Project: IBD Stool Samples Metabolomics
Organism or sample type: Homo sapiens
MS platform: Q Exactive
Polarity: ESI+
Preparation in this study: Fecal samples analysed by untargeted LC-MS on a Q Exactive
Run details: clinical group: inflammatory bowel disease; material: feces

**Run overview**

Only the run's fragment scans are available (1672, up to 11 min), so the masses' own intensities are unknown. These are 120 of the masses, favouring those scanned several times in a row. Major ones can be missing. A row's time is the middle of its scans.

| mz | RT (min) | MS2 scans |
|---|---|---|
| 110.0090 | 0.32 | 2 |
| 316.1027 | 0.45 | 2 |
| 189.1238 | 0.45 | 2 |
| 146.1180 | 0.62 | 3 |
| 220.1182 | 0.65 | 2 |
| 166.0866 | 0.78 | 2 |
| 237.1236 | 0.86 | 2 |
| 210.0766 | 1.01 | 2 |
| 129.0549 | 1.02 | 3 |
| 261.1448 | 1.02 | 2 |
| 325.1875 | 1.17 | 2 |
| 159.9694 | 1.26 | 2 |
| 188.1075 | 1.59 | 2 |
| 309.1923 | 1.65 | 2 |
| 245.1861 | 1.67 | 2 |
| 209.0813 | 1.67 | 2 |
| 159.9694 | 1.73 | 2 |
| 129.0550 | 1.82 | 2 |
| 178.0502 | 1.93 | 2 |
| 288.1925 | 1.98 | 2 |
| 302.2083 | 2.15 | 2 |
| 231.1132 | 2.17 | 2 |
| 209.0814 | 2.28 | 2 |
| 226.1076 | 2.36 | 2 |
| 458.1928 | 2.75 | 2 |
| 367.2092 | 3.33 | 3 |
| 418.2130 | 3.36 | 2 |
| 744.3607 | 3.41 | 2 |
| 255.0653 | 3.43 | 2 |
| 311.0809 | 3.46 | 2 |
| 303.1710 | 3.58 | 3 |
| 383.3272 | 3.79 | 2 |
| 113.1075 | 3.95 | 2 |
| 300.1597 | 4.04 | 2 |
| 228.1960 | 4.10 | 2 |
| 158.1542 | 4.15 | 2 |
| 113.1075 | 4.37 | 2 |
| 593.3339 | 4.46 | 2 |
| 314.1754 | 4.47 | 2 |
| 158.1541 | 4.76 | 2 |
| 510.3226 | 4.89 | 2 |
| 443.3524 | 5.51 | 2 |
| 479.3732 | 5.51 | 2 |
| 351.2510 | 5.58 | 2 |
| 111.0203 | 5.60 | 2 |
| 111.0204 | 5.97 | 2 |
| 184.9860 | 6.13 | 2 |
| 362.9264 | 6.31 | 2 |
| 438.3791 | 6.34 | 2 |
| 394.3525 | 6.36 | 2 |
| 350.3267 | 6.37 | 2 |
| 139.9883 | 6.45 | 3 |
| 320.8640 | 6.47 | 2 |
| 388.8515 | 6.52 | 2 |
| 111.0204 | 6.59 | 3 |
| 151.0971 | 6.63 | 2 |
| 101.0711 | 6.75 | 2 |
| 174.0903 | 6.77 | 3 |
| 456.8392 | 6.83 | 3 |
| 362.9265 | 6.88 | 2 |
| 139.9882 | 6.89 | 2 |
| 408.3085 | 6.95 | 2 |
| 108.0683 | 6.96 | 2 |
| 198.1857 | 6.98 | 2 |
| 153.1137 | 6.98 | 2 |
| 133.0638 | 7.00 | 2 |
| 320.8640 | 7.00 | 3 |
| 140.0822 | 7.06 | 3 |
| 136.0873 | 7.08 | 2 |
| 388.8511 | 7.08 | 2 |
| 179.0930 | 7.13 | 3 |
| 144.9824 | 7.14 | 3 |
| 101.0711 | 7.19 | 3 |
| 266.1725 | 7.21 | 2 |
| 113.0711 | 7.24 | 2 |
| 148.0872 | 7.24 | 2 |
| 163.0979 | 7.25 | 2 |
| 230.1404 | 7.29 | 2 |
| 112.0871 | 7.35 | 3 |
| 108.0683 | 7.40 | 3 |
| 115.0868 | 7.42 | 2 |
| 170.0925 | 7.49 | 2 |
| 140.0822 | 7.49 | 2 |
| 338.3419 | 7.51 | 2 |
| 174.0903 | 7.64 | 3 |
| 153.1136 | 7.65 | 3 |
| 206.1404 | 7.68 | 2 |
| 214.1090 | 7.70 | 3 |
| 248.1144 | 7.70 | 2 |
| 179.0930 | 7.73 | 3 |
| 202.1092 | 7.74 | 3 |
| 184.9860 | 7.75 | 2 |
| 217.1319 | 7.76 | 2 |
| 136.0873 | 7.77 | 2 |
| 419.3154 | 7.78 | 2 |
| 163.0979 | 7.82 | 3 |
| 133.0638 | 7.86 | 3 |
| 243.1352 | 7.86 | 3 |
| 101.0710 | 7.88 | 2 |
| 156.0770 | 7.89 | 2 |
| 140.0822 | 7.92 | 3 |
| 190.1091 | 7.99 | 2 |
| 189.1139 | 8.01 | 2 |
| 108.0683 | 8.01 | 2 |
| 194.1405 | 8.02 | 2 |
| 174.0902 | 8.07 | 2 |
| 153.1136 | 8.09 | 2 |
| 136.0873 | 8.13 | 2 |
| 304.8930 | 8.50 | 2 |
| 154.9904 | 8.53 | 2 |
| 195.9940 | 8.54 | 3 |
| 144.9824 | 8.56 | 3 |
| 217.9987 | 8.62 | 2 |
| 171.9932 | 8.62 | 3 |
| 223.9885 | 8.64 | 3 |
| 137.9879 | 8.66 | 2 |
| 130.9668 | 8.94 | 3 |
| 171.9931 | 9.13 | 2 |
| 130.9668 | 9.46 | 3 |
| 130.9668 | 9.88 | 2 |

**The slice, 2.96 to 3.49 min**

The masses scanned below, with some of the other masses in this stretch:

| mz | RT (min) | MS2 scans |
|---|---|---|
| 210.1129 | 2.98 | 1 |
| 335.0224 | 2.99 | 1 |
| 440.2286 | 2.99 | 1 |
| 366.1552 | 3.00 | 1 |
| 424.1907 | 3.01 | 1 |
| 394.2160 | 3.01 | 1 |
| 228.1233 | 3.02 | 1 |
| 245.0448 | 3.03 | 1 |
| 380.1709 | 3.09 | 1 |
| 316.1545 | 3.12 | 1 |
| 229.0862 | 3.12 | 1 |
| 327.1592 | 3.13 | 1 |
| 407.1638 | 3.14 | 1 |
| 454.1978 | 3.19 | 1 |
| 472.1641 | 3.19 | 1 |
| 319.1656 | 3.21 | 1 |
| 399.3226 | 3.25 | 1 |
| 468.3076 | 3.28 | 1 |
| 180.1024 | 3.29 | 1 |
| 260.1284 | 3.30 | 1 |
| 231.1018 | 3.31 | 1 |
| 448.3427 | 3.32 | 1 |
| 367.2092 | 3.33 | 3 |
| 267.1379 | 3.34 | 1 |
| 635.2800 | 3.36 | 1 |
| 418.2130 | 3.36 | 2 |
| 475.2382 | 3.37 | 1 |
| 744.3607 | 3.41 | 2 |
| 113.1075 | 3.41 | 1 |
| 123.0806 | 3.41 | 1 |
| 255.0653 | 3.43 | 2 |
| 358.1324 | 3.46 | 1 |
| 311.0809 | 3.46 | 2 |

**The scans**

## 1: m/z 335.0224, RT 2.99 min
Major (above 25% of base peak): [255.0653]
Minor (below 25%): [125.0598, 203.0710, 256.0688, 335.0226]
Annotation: Ion C15H11O7S+, likely [M+H]+ of C15H10O7S; structure open. Estimated probability 0.98.
Peak assignments:
  203.0710: C12H11O3+
  255.0653: C15H11O4+
  335.0226: C15H11O7S+ (precursor)
Chance of each structure for C15H10O7S [M+H]+:
  Daidzein 4'-sulfate, O=c1c(-c2ccc(OS(=O)(=O)O)cc2)coc2cc(O)ccc12, p=0.18
  [3-(4-hydroxyphenyl)-4-oxochromen-7-yl] hydrogen sulfate, O=c1c(-c2ccc(O)cc2)coc2cc(OS(=O)(=O)O)ccc12, p=0.06
  not listed, p=0.76

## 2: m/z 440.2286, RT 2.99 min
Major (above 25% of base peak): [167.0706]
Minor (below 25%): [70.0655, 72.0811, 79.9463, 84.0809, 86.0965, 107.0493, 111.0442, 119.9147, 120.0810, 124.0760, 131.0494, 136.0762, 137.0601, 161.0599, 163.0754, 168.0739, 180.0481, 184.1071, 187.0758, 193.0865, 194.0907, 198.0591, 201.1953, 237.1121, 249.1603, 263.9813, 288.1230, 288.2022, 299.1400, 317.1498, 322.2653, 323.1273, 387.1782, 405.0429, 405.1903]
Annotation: Ion formula probably C22H34NO8+. Estimated probability 0.60.
Peak assignments:
  107.0493: C7H7O+
  111.0442: C6H7O2+
  131.0494: C9H7O+
  137.0601: C8H9O2+
  161.0599: C10H9O2+
  163.0754: C10H11O2+
  167.0706: C9H11O3+
  187.0758: C12H11O2+
  193.0865: C11H13O3+
  237.1121: C13H17O4+
  323.1273: C20H19O4+
  405.1903: C22H29O7+
Chance of each structure for C22H30O8 [M+NH4]+:
  5,5'-Dimethoxysecoisolariciresinol, COc1cc(CC(CO)C(CO)Cc2cc(OC)c(O)c(OC)c2)cc(OC)c1O, p=0.32
  not listed, p=0.68

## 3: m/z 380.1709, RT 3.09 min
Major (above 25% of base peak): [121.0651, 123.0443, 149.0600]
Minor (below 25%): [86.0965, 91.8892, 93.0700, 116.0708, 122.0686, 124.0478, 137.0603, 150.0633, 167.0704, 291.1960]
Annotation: Ion C19H26NO7+, likely [M+NH4]+ of C19H22O7; structure open. Estimated probability 0.97.
Peak assignments:
  121.0651: C8H9O+
  123.0443: C7H7O2+
  137.0603: C8H9O2+
  149.0600: C9H9O2+
  167.0704: C9H11O3+

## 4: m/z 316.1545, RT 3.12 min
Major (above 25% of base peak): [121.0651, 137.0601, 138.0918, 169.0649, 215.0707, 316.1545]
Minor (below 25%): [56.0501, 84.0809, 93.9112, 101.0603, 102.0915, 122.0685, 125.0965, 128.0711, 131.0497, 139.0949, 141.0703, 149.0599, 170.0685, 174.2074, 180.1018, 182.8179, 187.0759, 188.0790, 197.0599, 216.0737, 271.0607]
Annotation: Ion C18H22NO4+, likely [M+H]+ of C18H21NO4; structure open. Estimated probability 0.97. Likely class: Phenols.
Peak assignments:
  84.0809: C5H10N+
  102.0915: C5H12NO+
  121.0651: C8H9O+
  128.0711: C6H10NO2+
  131.0497: C9H7O+
  137.0601: C8H9O2+
  138.0918: C8H12NO+
  141.0703: C11H9+
  149.0599: C9H9O2+
  169.0649: C12H9O+
  187.0759: C12H11O2+
  197.0599: C13H9O2+
  215.0707: C13H11O3+
  316.1545: C18H22NO4+ (precursor)
Chance of each structure for C18H21NO4 [M+H]+:
  n-dihydroferuloyltyramine, COc1cc(CCC(=O)NCCc2ccc(O)cc2)ccc1O, p=0.45
  not listed, p=0.55

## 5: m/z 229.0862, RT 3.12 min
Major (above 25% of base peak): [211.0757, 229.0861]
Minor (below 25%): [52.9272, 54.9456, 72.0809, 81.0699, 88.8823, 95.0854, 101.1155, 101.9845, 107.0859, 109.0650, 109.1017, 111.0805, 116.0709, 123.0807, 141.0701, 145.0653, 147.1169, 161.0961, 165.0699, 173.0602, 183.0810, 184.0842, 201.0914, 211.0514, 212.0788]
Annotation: Ion C14H13O3+, likely [M+H]+ of C14H12O3; structure open. Estimated probability 0.94.
Peak assignments:
  165.0699: C13H9+
  183.0810: C13H11O+
  201.0914: C13H13O2+
  211.0757: C14H11O2+
  229.0861: C14H13O3+ (precursor)

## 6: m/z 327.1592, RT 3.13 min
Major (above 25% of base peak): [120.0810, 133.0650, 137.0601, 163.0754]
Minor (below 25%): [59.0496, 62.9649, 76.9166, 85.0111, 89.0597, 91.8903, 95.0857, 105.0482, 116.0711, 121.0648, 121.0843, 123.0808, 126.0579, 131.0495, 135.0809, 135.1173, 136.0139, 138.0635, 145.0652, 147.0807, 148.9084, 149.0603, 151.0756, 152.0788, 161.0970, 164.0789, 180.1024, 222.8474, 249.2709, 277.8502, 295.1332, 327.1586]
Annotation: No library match. Formula candidates: C12H27N2O6S+, score 0.12. Mass differences fit CH4O to 295.1332. By mass alone: 137.0601 C8H9O2+, 135.1173 C10H15+, 135.0809 C9H11O+, 123.0808 C8H11O+, 121.0648 C8H9O+, 120.0810 C8H10N+, 116.0711 C5H10NO2+, 95.0857 C7H11+, 89.0597 C4H9O2+.

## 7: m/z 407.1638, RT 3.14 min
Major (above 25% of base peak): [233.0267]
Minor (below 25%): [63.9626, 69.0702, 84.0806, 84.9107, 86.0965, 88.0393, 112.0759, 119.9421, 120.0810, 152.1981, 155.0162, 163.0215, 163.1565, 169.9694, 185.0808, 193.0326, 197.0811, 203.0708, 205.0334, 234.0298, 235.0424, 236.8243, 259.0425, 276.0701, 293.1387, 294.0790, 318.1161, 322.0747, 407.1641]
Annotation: Ion C20H27N2O5S+, likely [M+H]+ of C20H26N2O5S; structure open. Estimated probability 0.94. Likely class: Carboxylic acids and derivatives.
Peak assignments:
  69.0702: C5H9+
  84.0806: C5H10N+
  86.0965: C5H12N+
  88.0393: C3H6NO2+
  112.0759: C6H10NO+
  120.0810: C8H10N+
  155.0162: C7H7O2S+
  163.0215: C9H7OS+
  185.0808: C9H13O4+
  193.0326: C10H9O2S+
  197.0811: C10H13O4+
  203.0708: C12H11O3+
  233.0267: C12H9O3S+
  235.0424: C12H11O3S+
  259.0425: C14H11O3S+
  276.0701: C14H14NO3S+
  293.1387: C16H21O5+
  294.0790: C14H16NO4S+
  318.1161: C17H20NO3S+
  322.0747: C15H16NO5S+
  407.1641: C20H27N2O5S+ (precursor)

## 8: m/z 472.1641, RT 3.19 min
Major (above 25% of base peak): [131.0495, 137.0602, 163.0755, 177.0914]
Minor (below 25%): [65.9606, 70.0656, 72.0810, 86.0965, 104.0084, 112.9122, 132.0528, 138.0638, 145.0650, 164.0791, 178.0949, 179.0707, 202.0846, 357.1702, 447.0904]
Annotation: Ion C21H30NO9S+, likely [M+NH4]+ of C21H26O9S; structure open. Estimated probability 0.98. Likely class: Diarylheptanoids.
Peak assignments:
  131.0495: C9H7O+
  137.0602: C8H9O2+
  145.0650: C10H9O+
  163.0755: C10H11O2+
  177.0914: C11H13O2+
  179.0707: C10H11O3+
Chance of each structure for C21H26O9S [M+NH4]+:
  COc1cc(CCC(=O)CC(O)CCc2ccc(OS(=O)(=O)O)c(OC)c2)ccc1O (in silico), p=0.17
  not listed, p=0.83

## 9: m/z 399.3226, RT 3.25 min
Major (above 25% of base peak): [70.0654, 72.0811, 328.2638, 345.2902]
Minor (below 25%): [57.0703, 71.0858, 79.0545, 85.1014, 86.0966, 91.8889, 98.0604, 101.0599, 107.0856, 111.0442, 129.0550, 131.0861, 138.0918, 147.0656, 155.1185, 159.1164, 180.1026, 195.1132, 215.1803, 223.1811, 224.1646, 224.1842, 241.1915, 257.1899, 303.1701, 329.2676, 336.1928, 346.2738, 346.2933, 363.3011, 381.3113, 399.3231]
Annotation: Ion C22H43N2O4+, likely [M+H]+ of C22H42N2O4; structure open. Estimated probability 0.94.
Peak assignments:
  57.0703: C4H9+
  70.0654: C4H8N+
  71.0858: C5H11+
  72.0811: C4H10N+
  79.0545: C6H7+
  85.1014: C6H13+
  86.0966: C5H12N+
  98.0604: C5H8NO+
  101.0599: C5H9O2+
  107.0856: C8H11+
  111.0442: C6H7O2+
  129.0550: C6H9O3+
  131.0861: C10H11+
  138.0918: C8H12NO+
  147.0656: C6H11O4+
  155.1185: C8H15N2O+
  159.1164: C12H15+
  180.1026: C10H14NO2+
  195.1132: C10H15N2O2+
  215.1803: C16H23+
  223.1811: C13H23N2O+
  224.1646: C13H22NO2+
  241.1915: C13H25N2O2+
  328.2638: C22H34NO+
  345.2902: C22H37N2O+
  346.2738: C22H36NO2+
  363.3011: C22H39N2O2+
  381.3113: C22H41N2O3+
  399.3231: C22H43N2O4+ (precursor)

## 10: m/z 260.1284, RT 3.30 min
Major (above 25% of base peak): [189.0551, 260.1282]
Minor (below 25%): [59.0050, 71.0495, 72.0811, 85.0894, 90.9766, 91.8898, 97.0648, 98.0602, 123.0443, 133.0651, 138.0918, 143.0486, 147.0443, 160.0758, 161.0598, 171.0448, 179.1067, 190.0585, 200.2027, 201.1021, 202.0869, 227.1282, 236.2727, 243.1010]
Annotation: Composition C15H18NO3+; not identified further. Estimated probability 1.00.
Peak assignments:
  71.0495: C4H7O+
  72.0811: C4H10N+
  97.0648: C6H9O+
  98.0602: C5H8NO+
  123.0443: C7H7O2+
  133.0651: C9H9O+
  138.0918: C8H12NO+
  143.0486: C10H7O+
  147.0443: C9H7O2+
  160.0758: C10H10NO+
  161.0598: C10H9O2+
  171.0448: C11H7O2+
  179.1067: C11H15O2+
  189.0551: C11H9O3+
  202.0869: C12H12NO2+
  260.1282: C15H18NO3+ (precursor)

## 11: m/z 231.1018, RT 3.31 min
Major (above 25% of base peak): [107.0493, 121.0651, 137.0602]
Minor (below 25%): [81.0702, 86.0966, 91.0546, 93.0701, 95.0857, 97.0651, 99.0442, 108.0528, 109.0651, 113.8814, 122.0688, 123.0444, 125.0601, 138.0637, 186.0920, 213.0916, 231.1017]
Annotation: [M+H]+, C14H14O3, Oc1ccc(CCc2cc(O)cc(O)c2)cc1, Dihydroresveratrol [level 2]. Compound class: Phenylpropanoids and polyketides / Stilbenes.
Peak assignments:
  81.0702: C6H9+
  91.0546: C7H7+ benzyl/tropylium
  93.0701: C7H9+
  107.0493: C7H7O+ hydroxybenzyl
  109.0651: C7H9O+
  121.0651: C8H9O+
  123.0444: C7H7O2+
  125.0601: C7H9O2+
  137.0602: C8H9O2+
  231.1017: C14H15O3+ (precursor)

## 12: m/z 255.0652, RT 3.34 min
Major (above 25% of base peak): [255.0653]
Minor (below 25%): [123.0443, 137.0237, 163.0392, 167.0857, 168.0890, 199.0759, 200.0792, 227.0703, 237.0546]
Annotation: Composition C15H11O4+; not identified further. Estimated probability 1.00.
Peak assignments:
  123.0443: C7H7O2+
  137.0237: C7H5O3+
  163.0392: C9H7O3+
  167.0857: C13H11+
  199.0759: C13H11O2+
  227.0703: C14H11O3+
  255.0653: C15H11O4+ (precursor)

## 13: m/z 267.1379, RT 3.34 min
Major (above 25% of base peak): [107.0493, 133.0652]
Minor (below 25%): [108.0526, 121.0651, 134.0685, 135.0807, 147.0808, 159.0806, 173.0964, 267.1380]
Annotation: Composition C18H19O2+; not identified further. Estimated probability 1.00.
Peak assignments:
  107.0493: C7H7O+
  121.0651: C8H9O+
  133.0652: C9H9O+
  135.0807: C9H11O+
  147.0808: C10H11O+
  159.0806: C11H11O+
  173.0964: C12H13O+
  267.1380: C18H19O2+ (precursor)

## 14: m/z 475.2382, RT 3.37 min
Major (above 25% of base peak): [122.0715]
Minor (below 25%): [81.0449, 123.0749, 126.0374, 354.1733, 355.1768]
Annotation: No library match. Formula candidates: C24H35N4O4S+, score 0.10. By mass alone: 122.0715 C6H8N3+.

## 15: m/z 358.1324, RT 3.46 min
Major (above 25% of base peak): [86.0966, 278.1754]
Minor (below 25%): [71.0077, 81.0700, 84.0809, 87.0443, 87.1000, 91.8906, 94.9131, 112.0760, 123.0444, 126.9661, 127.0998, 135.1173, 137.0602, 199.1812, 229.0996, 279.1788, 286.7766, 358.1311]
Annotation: Ion C16H24NO6S+, likely [M+H]+ of C16H23NO6S; structure open. Estimated probability 0.94.
Peak assignments:
  84.0809: C5H10N+
  86.0966: C5H12N+
  123.0444: C7H7O2+
  137.0602: C8H9O2+
  278.1754: C16H24NO3+
  358.1311: C16H24NO6S+ (precursor)
Chance of each structure for C16H23NO6S [M+H]+:
  Desmethyltetrahydropiperine sulfate, O=C(CCCCc1ccc(O)c(OS(=O)(=O)O)c1)N1CCCCC1, p=0.50
  O=C(CCCCc1ccc(OS(=O)(=O)O)c(O)c1)N1CCCCC1 (in silico), p=0.03
  not listed, p=0.47

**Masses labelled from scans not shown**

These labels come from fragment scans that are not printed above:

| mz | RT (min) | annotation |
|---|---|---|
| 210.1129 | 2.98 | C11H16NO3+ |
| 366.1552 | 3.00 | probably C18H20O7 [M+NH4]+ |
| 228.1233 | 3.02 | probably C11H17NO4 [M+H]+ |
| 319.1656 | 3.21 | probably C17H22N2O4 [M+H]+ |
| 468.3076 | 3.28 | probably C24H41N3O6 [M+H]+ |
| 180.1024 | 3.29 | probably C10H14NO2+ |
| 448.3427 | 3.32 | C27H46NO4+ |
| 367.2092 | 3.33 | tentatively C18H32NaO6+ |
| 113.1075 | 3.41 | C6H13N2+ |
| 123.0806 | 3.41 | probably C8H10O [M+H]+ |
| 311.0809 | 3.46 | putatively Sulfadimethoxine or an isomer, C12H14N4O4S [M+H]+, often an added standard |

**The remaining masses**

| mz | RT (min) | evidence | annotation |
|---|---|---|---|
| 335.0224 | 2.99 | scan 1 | probably C15H10O7S [M+H]+ |
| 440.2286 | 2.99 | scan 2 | tentatively C22H34NO8+ |
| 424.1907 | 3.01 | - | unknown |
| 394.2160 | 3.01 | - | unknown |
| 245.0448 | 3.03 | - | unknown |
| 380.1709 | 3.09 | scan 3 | probably C19H22O7 [M+NH4]+ |
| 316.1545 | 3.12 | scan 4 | probably C18H21NO4 [M+H]+ |
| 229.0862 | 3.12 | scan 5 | probably C14H12O3 [M+H]+ |
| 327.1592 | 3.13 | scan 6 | unknown |
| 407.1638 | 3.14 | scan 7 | probably C20H26N2O5S [M+H]+ |
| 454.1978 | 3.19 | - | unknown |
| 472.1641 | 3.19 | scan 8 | probably C21H26O9S [M+NH4]+ |
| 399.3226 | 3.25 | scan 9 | probably C22H42N2O4 [M+H]+ |
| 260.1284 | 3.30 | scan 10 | C15H18NO3+ |
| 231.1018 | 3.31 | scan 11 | putatively Dihydroresveratrol, C14H14O3 [M+H]+ |
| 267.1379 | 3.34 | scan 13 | C18H19O2+ |
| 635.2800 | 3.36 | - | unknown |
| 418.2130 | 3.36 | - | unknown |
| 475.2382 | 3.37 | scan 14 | unknown |
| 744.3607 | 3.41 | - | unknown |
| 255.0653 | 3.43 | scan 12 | C15H11O4+ |
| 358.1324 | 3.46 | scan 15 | probably C16H23NO6S [M+H]+ |